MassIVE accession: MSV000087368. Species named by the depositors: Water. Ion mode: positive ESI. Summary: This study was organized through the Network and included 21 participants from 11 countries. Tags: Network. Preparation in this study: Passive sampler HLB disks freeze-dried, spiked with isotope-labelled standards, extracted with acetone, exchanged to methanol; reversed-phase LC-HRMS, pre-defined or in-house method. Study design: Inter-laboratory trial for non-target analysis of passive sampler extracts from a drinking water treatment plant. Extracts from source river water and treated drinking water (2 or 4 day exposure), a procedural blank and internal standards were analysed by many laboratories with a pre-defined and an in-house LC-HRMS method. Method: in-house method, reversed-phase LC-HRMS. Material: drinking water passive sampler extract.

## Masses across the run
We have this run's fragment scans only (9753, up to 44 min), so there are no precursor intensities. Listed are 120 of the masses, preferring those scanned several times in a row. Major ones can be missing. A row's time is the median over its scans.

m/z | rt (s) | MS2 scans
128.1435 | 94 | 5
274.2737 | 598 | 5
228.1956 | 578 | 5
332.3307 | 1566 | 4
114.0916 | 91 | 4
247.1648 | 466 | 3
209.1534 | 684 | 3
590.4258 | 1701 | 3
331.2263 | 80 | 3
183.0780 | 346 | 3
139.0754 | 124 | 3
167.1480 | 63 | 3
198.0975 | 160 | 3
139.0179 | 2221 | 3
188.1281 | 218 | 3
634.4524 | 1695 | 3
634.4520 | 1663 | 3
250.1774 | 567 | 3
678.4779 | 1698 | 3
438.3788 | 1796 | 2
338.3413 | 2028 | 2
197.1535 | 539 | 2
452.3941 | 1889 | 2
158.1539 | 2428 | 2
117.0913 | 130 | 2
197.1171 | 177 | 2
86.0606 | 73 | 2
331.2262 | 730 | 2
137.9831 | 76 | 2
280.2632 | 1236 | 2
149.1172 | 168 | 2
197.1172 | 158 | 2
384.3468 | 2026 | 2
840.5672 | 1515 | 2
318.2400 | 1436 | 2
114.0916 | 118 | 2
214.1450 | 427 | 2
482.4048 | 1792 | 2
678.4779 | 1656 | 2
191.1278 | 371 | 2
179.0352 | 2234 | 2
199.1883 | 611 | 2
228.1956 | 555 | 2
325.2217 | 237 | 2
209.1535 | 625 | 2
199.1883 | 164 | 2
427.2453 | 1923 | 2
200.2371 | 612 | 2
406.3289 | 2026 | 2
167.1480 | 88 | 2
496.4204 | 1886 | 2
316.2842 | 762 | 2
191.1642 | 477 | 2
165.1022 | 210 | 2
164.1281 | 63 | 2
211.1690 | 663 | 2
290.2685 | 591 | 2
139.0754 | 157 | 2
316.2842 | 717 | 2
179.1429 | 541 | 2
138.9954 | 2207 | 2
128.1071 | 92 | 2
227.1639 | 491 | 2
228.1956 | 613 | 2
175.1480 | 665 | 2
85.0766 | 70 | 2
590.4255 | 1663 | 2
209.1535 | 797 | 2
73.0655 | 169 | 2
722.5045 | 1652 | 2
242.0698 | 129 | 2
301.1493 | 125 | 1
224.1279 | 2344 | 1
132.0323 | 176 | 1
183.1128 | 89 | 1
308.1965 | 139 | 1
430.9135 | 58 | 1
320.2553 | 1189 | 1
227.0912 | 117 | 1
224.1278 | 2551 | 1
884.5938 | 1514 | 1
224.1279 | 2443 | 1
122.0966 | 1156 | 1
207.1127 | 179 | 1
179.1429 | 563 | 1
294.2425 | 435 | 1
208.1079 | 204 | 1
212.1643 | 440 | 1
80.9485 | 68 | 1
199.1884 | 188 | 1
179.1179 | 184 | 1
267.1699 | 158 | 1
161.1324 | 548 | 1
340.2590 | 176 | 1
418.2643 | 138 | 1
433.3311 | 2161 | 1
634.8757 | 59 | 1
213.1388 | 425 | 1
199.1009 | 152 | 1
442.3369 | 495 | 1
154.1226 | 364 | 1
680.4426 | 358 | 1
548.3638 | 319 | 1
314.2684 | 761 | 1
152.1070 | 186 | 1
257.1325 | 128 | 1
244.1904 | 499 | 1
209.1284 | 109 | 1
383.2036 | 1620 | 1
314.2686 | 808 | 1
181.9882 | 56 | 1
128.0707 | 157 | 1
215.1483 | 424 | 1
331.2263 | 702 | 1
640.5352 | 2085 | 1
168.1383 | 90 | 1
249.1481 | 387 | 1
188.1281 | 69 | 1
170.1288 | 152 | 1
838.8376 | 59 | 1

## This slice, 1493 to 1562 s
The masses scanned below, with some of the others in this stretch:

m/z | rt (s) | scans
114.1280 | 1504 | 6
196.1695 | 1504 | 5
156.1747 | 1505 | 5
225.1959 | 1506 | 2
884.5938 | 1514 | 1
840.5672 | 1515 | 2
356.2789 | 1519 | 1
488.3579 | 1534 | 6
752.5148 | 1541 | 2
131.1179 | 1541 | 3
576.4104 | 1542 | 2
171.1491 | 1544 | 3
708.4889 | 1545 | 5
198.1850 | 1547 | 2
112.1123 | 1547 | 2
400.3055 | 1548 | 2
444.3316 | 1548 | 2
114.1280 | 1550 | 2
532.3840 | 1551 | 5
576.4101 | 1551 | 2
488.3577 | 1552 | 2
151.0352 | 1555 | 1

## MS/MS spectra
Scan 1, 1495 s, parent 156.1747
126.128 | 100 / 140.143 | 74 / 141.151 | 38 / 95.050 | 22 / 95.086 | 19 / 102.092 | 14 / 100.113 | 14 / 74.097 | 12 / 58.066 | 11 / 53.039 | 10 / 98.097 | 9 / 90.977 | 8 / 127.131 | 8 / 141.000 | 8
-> The ion is C10H22N+. Confidence 1.00.
Fragment ions:
  140.143 = C9H18N+ loss of CH4
  126.128 = C8H16N+ loss of C2H6
  100.113 = C6H14N+ loss of C4H8
  98.097 = C6H12N+ loss of C4H10
  74.097 = C4H12N+ loss of C6H10
  58.066 = C3H8N+ loss of C7H14
  53.039 = C4H5+
Possible structures for C10H22N [M]+ (probability):
  1,1,4,4-tetramethylazepan-1-ium, CC1(C)CCC[N+](C)(C)CC1 (9%)
  1,1,2,2,3,3-hexamethylpyrrolidin-1-ium, CC1(C)CC[N+](C)(C)C1(C)C (4%)
  none of these (87%)

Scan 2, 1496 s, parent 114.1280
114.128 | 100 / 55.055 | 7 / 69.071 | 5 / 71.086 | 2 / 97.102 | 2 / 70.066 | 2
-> Likely formula C7H15N ([M+H]+, ion C7H16N+). Confidence 0.99.
Fragment ions:
  114.128 = precursor
  97.102 = C7H13+ loss of NH3
  71.086 = C5H11+ loss of C2H5N
  70.066 = C4H8N+ loss of C3H8
  69.071 = C5H9+ loss of C2H7N
  55.055 = C4H7+ loss of C3H9N
Possible structures for C7H15N [M+H]+ (probability):
  Azocane, C1CCCNCCC1 (10%)
  2,6-Dimethylpiperidine, CC1CCCC(C)N1 (4%)
  hept-6-en-1-amine, C=CCCCCCN (3%)
  N-ethenyl-3-methylbutan-1-amine, C=CNCCC(C)C (3%)
  none of these (80%)

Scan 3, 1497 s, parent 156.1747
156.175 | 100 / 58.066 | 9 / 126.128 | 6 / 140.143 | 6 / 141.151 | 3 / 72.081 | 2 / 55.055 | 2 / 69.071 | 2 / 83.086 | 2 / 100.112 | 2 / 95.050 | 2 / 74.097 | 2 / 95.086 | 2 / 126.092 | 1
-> The ion is C10H22N+. Confidence 1.00.
Fragment ions:
  156.175 = precursor
  140.143 = C9H18N+ loss of CH4
  126.128 = C8H16N+ loss of C2H6
  100.112 = C6H14N+ loss of C4H8
  83.086 = C6H11+ loss of C4H11N
  74.097 = C4H12N+ loss of C6H10
  72.081 = C4H10N+ loss of C6H12
  69.071 = C5H9+ loss of C5H13N
  58.066 = C3H8N+ loss of C7H14
  55.055 = C4H7+
Possible structures for C10H22N [M]+ (probability):
  1,1,4,4-tetramethylazepan-1-ium, CC1(C)CCC[N+](C)(C)CC1 (10%)
  1,1,2,2,3,3-hexamethylpyrrolidin-1-ium, CC1(C)CC[N+](C)(C)C1(C)C (4%)
  none of these (86%)

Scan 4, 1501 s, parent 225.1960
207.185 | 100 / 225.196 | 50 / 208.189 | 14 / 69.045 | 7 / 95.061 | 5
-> Likely formula C13H24N2O ([M+H]+, ion C13H25N2O+). Confidence 0.96.
Fragment ions:
  225.196 = precursor
  207.185 = C13H23N2+ loss of H2O
  95.061 = C5H7N2+
  69.045 = C3H5N2+
Possible structures for C13H24N2O [M+H]+ (probability):
  1-(1H-imidazol-2-yl)decan-1-ol, CCCCCCCCCC(O)c1ncc[nH]1 (36%)
  1-(1H-imidazol-2-yl)decan-2-ol, CCCCCCCCC(O)Cc1ncc[nH]1 (12%)
  CCCCCCCCCC(O)c1cnc[nH]1 (in silico) (4%)
  none of these (48%)

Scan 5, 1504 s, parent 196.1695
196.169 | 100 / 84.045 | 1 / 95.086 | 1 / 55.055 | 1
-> The ion is C12H22NO+. Confidence 1.00.
Fragment ions:
  196.169 = precursor
  95.086 = C7H11+
  84.045 = C4H6NO+
  55.055 = C4H7+

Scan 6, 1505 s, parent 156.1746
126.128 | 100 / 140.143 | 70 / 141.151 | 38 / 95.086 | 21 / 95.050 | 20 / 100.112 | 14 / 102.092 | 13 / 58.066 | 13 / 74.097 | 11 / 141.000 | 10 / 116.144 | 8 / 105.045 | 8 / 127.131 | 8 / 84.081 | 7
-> The ion is C10H22N+. Confidence 0.98.
Fragment ions:
  140.143 = C9H18N+ loss of CH4
  126.128 = C8H16N+ loss of C2H6
  116.144 = C7H18N+ loss of C3H4
  100.112 = C6H14N+ loss of C4H8
  84.081 = C5H10N+ loss of C5H12
  74.097 = C4H12N+ loss of C6H10
  58.066 = C3H8N+ loss of C7H14

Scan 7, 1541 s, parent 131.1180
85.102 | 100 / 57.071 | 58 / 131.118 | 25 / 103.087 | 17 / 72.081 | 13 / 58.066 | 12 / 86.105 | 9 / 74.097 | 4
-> Likely formula C6H14N2O ([M+H]+, ion C6H15N2O+).

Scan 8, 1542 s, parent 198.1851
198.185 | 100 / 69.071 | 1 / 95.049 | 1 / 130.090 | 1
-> Ion formula probably C12H24NO+. Confidence 0.89.
Fragment ions:
  198.185 = precursor
  95.049 = C6H7O+
  69.071 = C5H9+

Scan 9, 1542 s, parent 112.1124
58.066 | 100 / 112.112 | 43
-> Ion formula probably C7H14N+. The call may need more than this one scan. Confidence 0.63.
Fragment ions:
  112.112 = precursor
  58.066 = C3H8N+ loss of C4H6
Possible structures for C7H14N [M]+ (probability):
  1,1-dimethyl-3,6-dihydro-2H-pyridin-1-ium, C[N+]1(C)CC=CCC1 (22%)
  none of these (78%)

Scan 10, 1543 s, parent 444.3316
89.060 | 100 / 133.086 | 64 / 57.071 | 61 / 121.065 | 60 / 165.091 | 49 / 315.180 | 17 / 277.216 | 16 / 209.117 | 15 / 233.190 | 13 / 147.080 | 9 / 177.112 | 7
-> [M+NH4]+ of C24H42O6, probably CC(C)(C)CC(C)(C)c1ccc(OCCOCCOCCOCCOCCO)cc1. Confidence 0.75. Class: Benzene and substituted derivatives.
Fragment ions:
  315.180 = C16H27O6+ (piece *c1ccc(OCCOCCOCCOCCOCCO)cc1)
  233.190 = C16H25O+ (piece *CCOc1ccc(C(C)(C)CC(C)(C)C)cc1)
  209.117 = C12H17O3+
  165.091 = C10H13O2+
  147.080 = C10H11O+
  121.065 = C8H9O+
  57.071 = C4H9+ (piece *C(C)(C)C)
Possible structures for C24H42O6 [M+NH4]+ (probability):
  CC(C)(C)CC(C)(C)c1ccc(OCCOCCOCCOCCOCCO)cc1 (75%)
  none of these (25%)

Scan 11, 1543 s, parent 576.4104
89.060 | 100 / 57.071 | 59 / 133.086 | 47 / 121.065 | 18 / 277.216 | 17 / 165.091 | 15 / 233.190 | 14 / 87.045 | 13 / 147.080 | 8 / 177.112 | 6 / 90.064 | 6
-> [M+NH4]+ of C30H54O9, probably Anapoe-X-114, CC(C)(C)CC(C)(C)c1ccc(OCCOCCOCCOCCOCCOCCOCCOCCO)cc1. Confidence 0.72. Class: Benzene and substituted derivatives.
Fragment ions:
  277.216 = C18H29O2+ (piece *CCOCCOc1ccc(C(C)(C)CC(C)(C)C)cc1)
  233.190 = C16H25O+ (piece *CCOc1ccc(C(C)(C)CC(C)(C)C)cc1)
  177.112 = C8H17O4+ (piece *CCOCCOCCOCCO)
  165.091 = C10H13O2+
  147.080 = C10H11O+
  133.086 = C6H13O3+ (piece *CCOCCOCCO)
  121.065 = C8H9O+
  89.060 = C4H9O2+ (piece *CCOCCO)
  87.045 = C4H7O2+
  57.071 = C4H9+ (piece *C(C)(C)C)
Possible structures for C30H54O9 [M+NH4]+ (probability):
  Anapoe-X-114, CC(C)(C)CC(C)(C)c1ccc(OCCOCCOCCOCCOCCOCCOCCOCCO)cc1 (72%)
  none of these (28%)

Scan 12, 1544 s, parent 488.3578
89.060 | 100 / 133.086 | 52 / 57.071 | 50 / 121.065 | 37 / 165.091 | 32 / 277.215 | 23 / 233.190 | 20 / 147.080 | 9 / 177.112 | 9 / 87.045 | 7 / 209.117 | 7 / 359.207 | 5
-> [M+NH4]+ of C26H46O7, probably CC(C)(C)CC(C)(C)c1ccc(OCCOCCOCCOCCOCCOCCO)cc1. Confidence 0.77. Class: Benzene and substituted derivatives.
Fragment ions:
  359.207 = C18H31O7+ (piece *c1ccc(OCCOCCOCCOCCOCCOCCO)cc1)
  233.190 = C16H25O+ (piece *CCOc1ccc(C(C)(C)CC(C)(C)C)cc1)
  209.117 = C12H17O3+
  165.091 = C10H13O2+
  147.080 = C10H11O+
  121.065 = C8H9O+
  87.045 = C4H7O2+
  57.071 = C4H9+ (piece *C(C)(C)C)
Possible structures for C26H46O7 [M+NH4]+ (probability):
  CC(C)(C)CC(C)(C)c1ccc(OCCOCCOCCOCCOCCOCCO)cc1 (77%)
  none of these (23%)

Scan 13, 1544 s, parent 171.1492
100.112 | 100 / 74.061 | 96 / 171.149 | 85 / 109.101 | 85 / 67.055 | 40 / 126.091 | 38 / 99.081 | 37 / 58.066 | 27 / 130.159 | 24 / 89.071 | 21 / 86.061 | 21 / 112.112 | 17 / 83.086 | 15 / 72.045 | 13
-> Likely formula C9H18N2O ([M+H]+, ion C9H19N2O+). Confidence 0.87.
Fragment ions:
  171.149 = precursor
  126.091 = C7H12NO+ loss of C2H7N
  112.112 = C7H14N+ loss of C2H5NO
  109.101 = C8H13+ loss of CH6N2O
  100.112 = C6H14N+ loss of C3H5NO
  99.081 = C6H11O+ loss of C3H8N2
  89.071 = C3H9N2O+ loss of C6H10
  86.061 = C4H8NO+ loss of C5H11N
  83.086 = C6H11+ loss of C3H8N2O
  74.061 = C3H8NO+ loss of C6H11N
  72.045 = C3H6NO+ loss of C6H13N
  67.055 = C5H7+
  58.066 = C3H8N+

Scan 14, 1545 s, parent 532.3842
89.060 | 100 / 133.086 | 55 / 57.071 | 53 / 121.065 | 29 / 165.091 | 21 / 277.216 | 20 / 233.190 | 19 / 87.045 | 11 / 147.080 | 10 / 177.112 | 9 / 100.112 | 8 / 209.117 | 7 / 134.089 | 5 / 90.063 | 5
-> [M+NH4]+ of C28H50O8, probably CC(C)(C)CC(C)(C)c1ccc(OCCOCCOCCOCCOCCOCCOCCO)cc1. Confidence 0.78. Class: Benzene and substituted derivatives.
Fragment ions:
  277.216 = C18H29O2+ (piece *CCOCCOc1ccc(C(C)(C)CC(C)(C)C)cc1)
  233.190 = C16H25O+ (piece *CCOc1ccc(C(C)(C)CC(C)(C)C)cc1)
  209.117 = C12H17O3+
  165.091 = C10H13O2+
  147.080 = C10H11O+
  121.065 = C8H9O+
  87.045 = C4H7O2+
  57.071 = C4H9+ (piece *C(C)(C)C)
Possible structures for C28H50O8 [M+NH4]+ (probability):
  CC(C)(C)CC(C)(C)c1ccc(OCCOCCOCCOCCOCCOCCOCCO)cc1 (78%)
  none of these (22%)

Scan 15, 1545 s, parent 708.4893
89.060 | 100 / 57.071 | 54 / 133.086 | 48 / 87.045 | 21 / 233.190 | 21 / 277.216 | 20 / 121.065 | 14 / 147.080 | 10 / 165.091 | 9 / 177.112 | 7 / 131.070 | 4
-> [M+NH4]+ of C36H66O12, probably Octoxynol-11, CC(C)(C)CC(C)(C)c1ccc(OCCOCCOCCOCCOCCOCCOCCOCCOCCOCCOCCO)cc1. Confidence 0.76. Class: Benzene and substituted derivatives.
Fragment ions:
  277.216 = C18H29O2+ (piece *CCOCCOc1ccc(C(C)(C)CC(C)(C)C)cc1)
  233.190 = C16H25O+ (piece *CCOc1ccc(C(C)(C)CC(C)(C)C)cc1)
  177.112 = C8H17O4+ (piece *CCOCCOCCOCCO)
  165.091 = C10H13O2+
  147.080 = C10H11O+
  133.086 = C6H13O3+ (piece *CCOCCOCCO)
  131.070 = C6H11O3+
  121.065 = C8H9O+
  89.060 = C4H9O2+ (piece *CCOCCO)
  87.045 = C4H7O2+
  57.071 = C4H9+ (piece *C(C)(C)C)
Possible structures for C36H66O12 [M+NH4]+ (probability):
  Octoxynol-11, CC(C)(C)CC(C)(C)c1ccc(OCCOCCOCCOCCOCCOCCOCCOCCOCCOCCOCCO)cc1 (76%)
  CCCCCCCCc1ccc(OCCOCCOCCOCCOCCOCCOCCOCCOCCOCCOCCO)cc1 (3%)
  none of these (21%)

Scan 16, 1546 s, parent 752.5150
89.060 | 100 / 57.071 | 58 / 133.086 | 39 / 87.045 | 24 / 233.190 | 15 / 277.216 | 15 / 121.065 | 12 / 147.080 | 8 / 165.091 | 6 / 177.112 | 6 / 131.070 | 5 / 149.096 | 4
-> [M+NH4]+ of C38H70O13, probably CC(C)(C)CC(C)(C)c1ccc(OCCOCCOCCOCCOCCOCCOCCOCCOCCOCCOCCOCCO)cc1. Confidence 0.75. Class: Benzene and substituted derivatives.
Fragment ions:
  277.216 = C18H29O2+ (piece *CCOCCOc1ccc(C(C)(C)CC(C)(C)C)cc1)
  233.190 = C16H25O+ (piece *CCOc1ccc(C(C)(C)CC(C)(C)C)cc1)
  177.112 = C8H17O4+ (piece *CCOCCOCCOCCO)
  165.091 = C10H13O2+
  149.096 = C10H13O+
  147.080 = C10H11O+
  133.086 = C6H13O3+ (piece *CCOCCOCCO)
  131.070 = C6H11O3+
  121.065 = C8H9O+
  89.060 = C4H9O2+ (piece *CCOCCO)
  87.045 = C4H7O2+
  57.071 = C4H9+ (piece *C(C)(C)C)
Possible structures for C38H70O13 [M+NH4]+ (probability):
  CC(C)(C)CC(C)(C)c1ccc(OCCOCCOCCOCCOCCOCCOCCOCCOCCOCCOCCOCCO)cc1 (75%)
  CCCCCCCCc1ccc(OCCOCCOCCOCCOCCOCCOCCOCCOCCOCCOCCOCCO)cc1 (4%)
  none of these (21%)

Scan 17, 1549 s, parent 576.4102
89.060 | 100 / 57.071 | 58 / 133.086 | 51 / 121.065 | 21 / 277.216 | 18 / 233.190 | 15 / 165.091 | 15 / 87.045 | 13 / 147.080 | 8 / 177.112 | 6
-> [M+NH4]+ of C30H54O9, probably Anapoe-X-114, CC(C)(C)CC(C)(C)c1ccc(OCCOCCOCCOCCOCCOCCOCCOCCO)cc1. Confidence 0.72. Class: Benzene and substituted derivatives.
Fragment ions:
  277.216 = C18H29O2+ (piece *CCOCCOc1ccc(C(C)(C)CC(C)(C)C)cc1)
  233.190 = C16H25O+ (piece *CCOc1ccc(C(C)(C)CC(C)(C)C)cc1)
  177.112 = C8H17O4+ (piece *CCOCCOCCOCCO)
  165.091 = C10H13O2+
  147.080 = C10H11O+
  133.086 = C6H13O3+ (piece *CCOCCOCCO)
  121.065 = C8H9O+
  89.060 = C4H9O2+ (piece *CCOCCO)
  87.045 = C4H7O2+
  57.071 = C4H9+ (piece *C(C)(C)C)
Possible structures for C30H54O9 [M+NH4]+ (probability):
  Anapoe-X-114, CC(C)(C)CC(C)(C)c1ccc(OCCOCCOCCOCCOCCOCCOCCOCCO)cc1 (72%)
  none of these (28%)

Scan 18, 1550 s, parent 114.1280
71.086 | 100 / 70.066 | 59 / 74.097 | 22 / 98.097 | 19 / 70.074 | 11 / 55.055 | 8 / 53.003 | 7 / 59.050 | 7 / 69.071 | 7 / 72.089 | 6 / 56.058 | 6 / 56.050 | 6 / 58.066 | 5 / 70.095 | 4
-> Ion formula probably C7H16N+. Confidence 0.67.
Fragment ions:
  98.097 = C6H12N+ loss of CH4
  74.097 = C4H12N+ loss of C3H4
  71.086 = C5H11+ loss of C2H5N
  70.066 = C4H8N+ loss of C3H8
  69.071 = C5H9+ loss of C2H7N
  58.066 = C3H8N+ loss of C4H8
  56.050 = C3H6N+ loss of C4H10
  55.055 = C4H7+ loss of C3H9N

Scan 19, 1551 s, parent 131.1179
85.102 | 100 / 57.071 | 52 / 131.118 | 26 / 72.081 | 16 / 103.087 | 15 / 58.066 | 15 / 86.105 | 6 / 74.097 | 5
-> Likely formula C6H14N2O ([M+H]+, ion C6H15N2O+).

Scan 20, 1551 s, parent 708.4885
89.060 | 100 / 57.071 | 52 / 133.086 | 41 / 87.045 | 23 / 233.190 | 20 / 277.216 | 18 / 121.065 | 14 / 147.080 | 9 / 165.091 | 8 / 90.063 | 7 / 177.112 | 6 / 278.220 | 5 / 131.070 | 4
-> [M+NH4]+ of C36H66O12, probably Octoxynol-11, CC(C)(C)CC(C)(C)c1ccc(OCCOCCOCCOCCOCCOCCOCCOCCOCCOCCOCCO)cc1. Confidence 0.76. Class: Benzene and substituted derivatives.
Fragment ions:
  277.216 = C18H29O2+ (piece *CCOCCOc1ccc(C(C)(C)CC(C)(C)C)cc1)
  233.190 = C16H25O+ (piece *CCOc1ccc(C(C)(C)CC(C)(C)C)cc1)
  177.112 = C8H17O4+ (piece *CCOCCOCCOCCO)
  165.091 = C10H13O2+
  147.080 = C10H11O+
  133.086 = C6H13O3+ (piece *CCOCCOCCO)
  131.070 = C6H11O3+
  121.065 = C8H9O+
  89.060 = C4H9O2+ (piece *CCOCCO)
  87.045 = C4H7O2+
  57.071 = C4H9+ (piece *C(C)(C)C)
Possible structures for C36H66O12 [M+NH4]+ (probability):
  Octoxynol-11, CC(C)(C)CC(C)(C)c1ccc(OCCOCCOCCOCCOCCOCCOCCOCCOCCOCCOCCO)cc1 (76%)
  CCCCCCCCc1ccc(OCCOCCOCCOCCOCCOCCOCCOCCOCCOCCOCCO)cc1 (3%)
  none of these (21%)

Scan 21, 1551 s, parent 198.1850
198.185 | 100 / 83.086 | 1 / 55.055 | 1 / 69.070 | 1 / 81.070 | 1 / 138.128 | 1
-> Likely formula C12H23NO ([M+H]+, ion C12H24NO+). Confidence 0.88.
Fragment ions:
  198.185 = precursor
  138.128 = C9H16N+ loss of C3H8O
  83.086 = C6H11+
  81.070 = C6H9+
  69.070 = C5H9+
  55.055 = C4H7+

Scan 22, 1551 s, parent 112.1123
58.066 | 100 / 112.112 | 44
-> Ion formula probably C7H14N+. The call may need more than this one scan. Confidence 0.59.
Fragment ions:
  112.112 = precursor
  58.066 = C3H8N+ loss of C4H6
Possible structures for C7H14N [M]+ (probability):
  1,1-dimethyl-3,6-dihydro-2H-pyridin-1-ium, C[N+]1(C)CC=CCC1 (22%)
  none of these (78%)

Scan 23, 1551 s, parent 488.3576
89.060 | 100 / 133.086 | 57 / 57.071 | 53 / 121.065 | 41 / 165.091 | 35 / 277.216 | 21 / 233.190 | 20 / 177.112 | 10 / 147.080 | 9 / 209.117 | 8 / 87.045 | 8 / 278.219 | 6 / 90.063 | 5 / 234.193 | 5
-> [M+NH4]+ of C26H46O7, probably CC(C)(C)CC(C)(C)c1ccc(OCCOCCOCCOCCOCCOCCO)cc1. Confidence 0.77. Class: Benzene and substituted derivatives.
Fragment ions:
  233.190 = C16H25O+ (piece *CCOc1ccc(C(C)(C)CC(C)(C)C)cc1)
  209.117 = C12H17O3+
  165.091 = C10H13O2+
  147.080 = C10H11O+
  121.065 = C8H9O+
  87.045 = C4H7O2+
  57.071 = C4H9+ (piece *C(C)(C)C)
Possible structures for C26H46O7 [M+NH4]+ (probability):
  CC(C)(C)CC(C)(C)c1ccc(OCCOCCOCCOCCOCCOCCO)cc1 (77%)
  none of these (23%)

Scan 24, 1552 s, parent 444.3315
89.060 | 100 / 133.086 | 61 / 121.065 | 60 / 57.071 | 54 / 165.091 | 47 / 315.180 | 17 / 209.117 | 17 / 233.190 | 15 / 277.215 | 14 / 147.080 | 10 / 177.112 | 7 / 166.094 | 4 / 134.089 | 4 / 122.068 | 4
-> [M+NH4]+ of C24H42O6, probably CC(C)(C)CC(C)(C)c1ccc(OCCOCCOCCOCCOCCO)cc1. Confidence 0.75. Class: Benzene and substituted derivatives.
Fragment ions:
  315.180 = C16H27O6+ (piece *c1ccc(OCCOCCOCCOCCOCCO)cc1)
  233.190 = C16H25O+ (piece *CCOc1ccc(C(C)(C)CC(C)(C)C)cc1)
  209.117 = C12H17O3+
  165.091 = C10H13O2+
  147.080 = C10H11O+
  121.065 = C8H9O+
  57.071 = C4H9+ (piece *C(C)(C)C)
Possible structures for C24H42O6 [M+NH4]+ (probability):
  CC(C)(C)CC(C)(C)c1ccc(OCCOCCOCCOCCOCCO)cc1 (75%)
  none of these (25%)

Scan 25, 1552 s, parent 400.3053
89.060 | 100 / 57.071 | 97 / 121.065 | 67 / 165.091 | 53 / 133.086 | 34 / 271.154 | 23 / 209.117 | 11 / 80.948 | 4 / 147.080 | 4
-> [M+NH4]+ of C22H38O5, probably Triton X-45(n=4), CC(C)(C)CC(C)(C)c1ccc(OCCOCCOCCOCCO)cc1. Confidence 0.78. Class: Benzene and substituted derivatives.
Fragment ions:
  271.154 = C14H23O5+ (piece *c1ccc(OCCOCCOCCOCCO)cc1)
  209.117 = C12H17O3+
  165.091 = C10H13O2+
  147.080 = C10H11O+
  121.065 = C8H9O+
  57.071 = C4H9+ (piece *C(C)(C)C)
Possible structures for C22H38O5 [M+NH4]+ (probability):
  Triton X-45(n=4), CC(C)(C)CC(C)(C)c1ccc(OCCOCCOCCOCCO)cc1 (78%)
  none of these (22%)

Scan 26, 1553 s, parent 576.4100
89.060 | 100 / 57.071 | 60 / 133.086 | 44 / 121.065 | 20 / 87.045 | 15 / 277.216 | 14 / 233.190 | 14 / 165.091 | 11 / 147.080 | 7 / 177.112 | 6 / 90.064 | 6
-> [M+NH4]+ of C30H54O9, probably Anapoe-X-114, CC(C)(C)CC(C)(C)c1ccc(OCCOCCOCCOCCOCCOCCOCCOCCO)cc1. Confidence 0.72. Class: Benzene and substituted derivatives.
Fragment ions:
  277.216 = C18H29O2+ (piece *CCOCCOc1ccc(C(C)(C)CC(C)(C)C)cc1)
  233.190 = C16H25O+ (piece *CCOc1ccc(C(C)(C)CC(C)(C)C)cc1)
  177.112 = C8H17O4+ (piece *CCOCCOCCOCCO)
  165.091 = C10H13O2+
  147.080 = C10H11O+
  133.086 = C6H13O3+ (piece *CCOCCOCCO)
  121.065 = C8H9O+
  89.060 = C4H9O2+ (piece *CCOCCO)
  87.045 = C4H7O2+
  57.071 = C4H9+ (piece *C(C)(C)C)
Possible structures for C30H54O9 [M+NH4]+ (probability):
  Anapoe-X-114, CC(C)(C)CC(C)(C)c1ccc(OCCOCCOCCOCCOCCOCCOCCOCCO)cc1 (72%)
  none of these (28%)

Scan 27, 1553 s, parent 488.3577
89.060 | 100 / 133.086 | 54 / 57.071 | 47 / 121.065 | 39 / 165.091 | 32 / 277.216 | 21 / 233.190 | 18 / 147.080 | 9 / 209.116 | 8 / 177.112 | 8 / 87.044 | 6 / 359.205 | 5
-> [M+NH4]+ of C26H46O7, probably CC(C)(C)CC(C)(C)c1ccc(OCCOCCOCCOCCOCCOCCO)cc1. Confidence 0.77. Class: Benzene and substituted derivatives.
Fragment ions:
  359.205 = C18H31O7+ (piece *c1ccc(OCCOCCOCCOCCOCCOCCO)cc1)
  233.190 = C16H25O+ (piece *CCOc1ccc(C(C)(C)CC(C)(C)C)cc1)
  209.116 = C12H17O3+
  165.091 = C10H13O2+
  147.080 = C10H11O+
  121.065 = C8H9O+
  87.044 = C4H7O2+
  57.071 = C4H9+ (piece *C(C)(C)C)
Possible structures for C26H46O7 [M+NH4]+ (probability):
  CC(C)(C)CC(C)(C)c1ccc(OCCOCCOCCOCCOCCOCCO)cc1 (77%)
  none of these (23%)

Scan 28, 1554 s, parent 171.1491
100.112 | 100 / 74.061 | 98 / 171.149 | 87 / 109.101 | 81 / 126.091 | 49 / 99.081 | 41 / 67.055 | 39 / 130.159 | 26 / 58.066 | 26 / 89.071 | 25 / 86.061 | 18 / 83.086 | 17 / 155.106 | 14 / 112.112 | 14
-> Likely formula C9H18N2O ([M+H]+, ion C9H19N2O+). Confidence 0.87.
Fragment ions:
  171.149 = precursor
  126.091 = C7H12NO+ loss of C2H7N
  112.112 = C7H14N+ loss of C2H5NO
  109.101 = C8H13+ loss of CH6N2O
  100.112 = C6H14N+ loss of C3H5NO
  99.081 = C6H11O+ loss of C3H8N2
  89.071 = C3H9N2O+ loss of C6H10
  86.061 = C4H8NO+ loss of C5H11N
  83.086 = C6H11+ loss of C3H8N2O
  74.061 = C3H8NO+ loss of C6H11N
  67.055 = C5H7+
  58.066 = C3H8N+

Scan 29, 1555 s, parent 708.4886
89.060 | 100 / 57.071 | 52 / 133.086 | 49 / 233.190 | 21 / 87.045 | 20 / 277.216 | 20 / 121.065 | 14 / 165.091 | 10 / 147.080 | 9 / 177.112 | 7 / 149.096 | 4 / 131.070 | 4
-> [M+NH4]+ of C36H66O12, probably Octoxynol-11, CC(C)(C)CC(C)(C)c1ccc(OCCOCCOCCOCCOCCOCCOCCOCCOCCOCCOCCO)cc1. Confidence 0.76. Class: Benzene and substituted derivatives.
Fragment ions:
  277.216 = C18H29O2+ (piece *CCOCCOc1ccc(C(C)(C)CC(C)(C)C)cc1)
  233.190 = C16H25O+ (piece *CCOc1ccc(C(C)(C)CC(C)(C)C)cc1)
  177.112 = C8H17O4+ (piece *CCOCCOCCOCCO)
  165.091 = C10H13O2+
  149.096 = C10H13O+
  147.080 = C10H11O+
  133.086 = C6H13O3+ (piece *CCOCCOCCO)
  131.070 = C6H11O3+
  121.065 = C8H9O+
  89.060 = C4H9O2+ (piece *CCOCCO)
  87.045 = C4H7O2+
  57.071 = C4H9+ (piece *C(C)(C)C)
Possible structures for C36H66O12 [M+NH4]+ (probability):
  Octoxynol-11, CC(C)(C)CC(C)(C)c1ccc(OCCOCCOCCOCCOCCOCCOCCOCCOCCOCCOCCO)cc1 (76%)
  CCCCCCCCc1ccc(OCCOCCOCCOCCOCCOCCOCCOCCOCCOCCOCCO)cc1 (3%)
  none of these (21%)

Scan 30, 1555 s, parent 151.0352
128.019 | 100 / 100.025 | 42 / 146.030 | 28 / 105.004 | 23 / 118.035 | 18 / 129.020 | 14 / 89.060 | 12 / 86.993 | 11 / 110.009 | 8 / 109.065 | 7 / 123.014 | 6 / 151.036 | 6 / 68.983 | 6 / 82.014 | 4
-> Probably not a sample metabolite as such: magnesium adduct ion, MgC5H7N2O2+. Confidence 0.79.

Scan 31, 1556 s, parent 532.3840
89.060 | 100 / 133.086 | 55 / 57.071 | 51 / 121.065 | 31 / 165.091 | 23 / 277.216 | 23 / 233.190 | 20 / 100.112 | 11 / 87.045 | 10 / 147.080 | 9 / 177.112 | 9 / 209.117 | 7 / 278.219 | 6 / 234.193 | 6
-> [M+NH4]+ of C28H50O8, probably CC(C)(C)CC(C)(C)c1ccc(OCCOCCOCCOCCOCCOCCOCCO)cc1. Confidence 0.78. Class: Benzene and substituted derivatives.
Fragment ions:
  277.216 = C18H29O2+ (piece *CCOCCOc1ccc(C(C)(C)CC(C)(C)C)cc1)
  233.190 = C16H25O+ (piece *CCOc1ccc(C(C)(C)CC(C)(C)C)cc1)
  209.117 = C12H17O3+
  165.091 = C10H13O2+
  147.080 = C10H11O+
  121.065 = C8H9O+
  87.045 = C4H7O2+
  57.071 = C4H9+ (piece *C(C)(C)C)
Possible structures for C28H50O8 [M+NH4]+ (probability):
  CC(C)(C)CC(C)(C)c1ccc(OCCOCCOCCOCCOCCOCCOCCO)cc1 (78%)
  none of these (22%)

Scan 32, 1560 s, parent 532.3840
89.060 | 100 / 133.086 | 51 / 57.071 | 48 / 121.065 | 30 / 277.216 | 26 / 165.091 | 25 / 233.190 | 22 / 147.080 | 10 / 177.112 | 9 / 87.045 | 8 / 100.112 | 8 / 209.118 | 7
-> [M+NH4]+ of C28H50O8, probably CC(C)(C)CC(C)(C)c1ccc(OCCOCCOCCOCCOCCOCCOCCO)cc1. Confidence 0.78. Class: Benzene and substituted derivatives.
Fragment ions:
  277.216 = C18H29O2+ (piece *CCOCCOc1ccc(C(C)(C)CC(C)(C)C)cc1)
  233.190 = C16H25O+ (piece *CCOc1ccc(C(C)(C)CC(C)(C)C)cc1)
  209.118 = C12H17O3+
  165.091 = C10H13O2+
  147.080 = C10H11O+
  121.065 = C8H9O+
  87.045 = C4H7O2+
  57.071 = C4H9+ (piece *C(C)(C)C)
Possible structures for C28H50O8 [M+NH4]+ (probability):
  CC(C)(C)CC(C)(C)c1ccc(OCCOCCOCCOCCOCCOCCOCCO)cc1 (78%)
  none of these (22%)

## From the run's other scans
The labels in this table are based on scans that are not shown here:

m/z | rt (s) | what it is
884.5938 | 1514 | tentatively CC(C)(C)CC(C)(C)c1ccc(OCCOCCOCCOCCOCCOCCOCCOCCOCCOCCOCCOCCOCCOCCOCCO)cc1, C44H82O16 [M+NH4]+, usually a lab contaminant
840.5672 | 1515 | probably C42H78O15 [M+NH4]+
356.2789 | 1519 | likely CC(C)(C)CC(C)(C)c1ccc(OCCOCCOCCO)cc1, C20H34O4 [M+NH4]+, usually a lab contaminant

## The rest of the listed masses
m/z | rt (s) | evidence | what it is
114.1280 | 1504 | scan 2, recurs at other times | probably C7H15N [M+H]+ (perhaps background, or a peak's tail)
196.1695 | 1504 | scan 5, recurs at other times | C12H22NO+ (perhaps background, or a peak's tail)
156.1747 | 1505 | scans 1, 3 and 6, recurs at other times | C10H22N+ (perhaps background, or a peak's tail)
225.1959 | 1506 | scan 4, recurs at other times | probably C13H24N2O [M+H]+ (perhaps background, or a peak's tail)
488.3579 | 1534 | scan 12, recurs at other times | likely CC(C)(C)CC(C)(C)c1ccc(OCCOCCOCCOCCOCCOCCO)cc1, C26H46O7 [M+NH4]+, usually a lab contaminant (perhaps background, or a peak's tail)
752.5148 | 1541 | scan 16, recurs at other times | likely CC(C)(C)CC(C)(C)c1ccc(OCCOCCOCCOCCOCCOCCOCCOCCOCCOCCOCCOCCO)cc1, C38H70O13 [M+NH4]+, usually a lab contaminant (perhaps background, or a peak's tail)
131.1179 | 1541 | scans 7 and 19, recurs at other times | probably C6H14N2O [M+H]+ (perhaps background, or a peak's tail)
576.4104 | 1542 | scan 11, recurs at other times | likely Anapoe-X-114, C30H54O9 [M+NH4]+, usually a lab contaminant (perhaps background, or a peak's tail)
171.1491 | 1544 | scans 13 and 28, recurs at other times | probably C9H18N2O [M+H]+ (perhaps background, or a peak's tail)
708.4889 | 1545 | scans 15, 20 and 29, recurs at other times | likely Octoxynol-11, C36H66O12 [M+NH4]+, usually a lab contaminant (perhaps background, or a peak's tail)
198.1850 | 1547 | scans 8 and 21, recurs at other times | probably C12H23NO [M+H]+ (perhaps background, or a peak's tail)
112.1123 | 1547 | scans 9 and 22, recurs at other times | tentatively C7H14N+ (perhaps background, or a peak's tail)
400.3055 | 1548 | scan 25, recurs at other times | likely Triton X-45(n=4), C22H38O5 [M+NH4]+, usually a lab contaminant (perhaps background, or a peak's tail)
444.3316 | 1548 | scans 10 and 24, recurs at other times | likely CC(C)(C)CC(C)(C)c1ccc(OCCOCCOCCOCCOCCO)cc1, C24H42O6 [M+NH4]+, usually a lab contaminant (perhaps background, or a peak's tail)
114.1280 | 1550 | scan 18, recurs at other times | tentatively C7H16N+ (perhaps background, or a peak's tail)
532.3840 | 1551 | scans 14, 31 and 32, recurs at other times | likely CC(C)(C)CC(C)(C)c1ccc(OCCOCCOCCOCCOCCOCCOCCO)cc1, C28H50O8 [M+NH4]+, usually a lab contaminant (perhaps background, or a peak's tail)
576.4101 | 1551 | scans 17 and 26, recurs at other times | likely Anapoe-X-114, C30H54O9 [M+NH4]+, usually a lab contaminant (perhaps background, or a peak's tail)
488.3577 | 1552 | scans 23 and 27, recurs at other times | likely CC(C)(C)CC(C)(C)c1ccc(OCCOCCOCCOCCOCCOCCO)cc1, C26H46O7 [M+NH4]+, usually a lab contaminant (perhaps background, or a peak's tail)
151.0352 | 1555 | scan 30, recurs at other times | probably a magnesium adduct ion (perhaps background, or a peak's tail)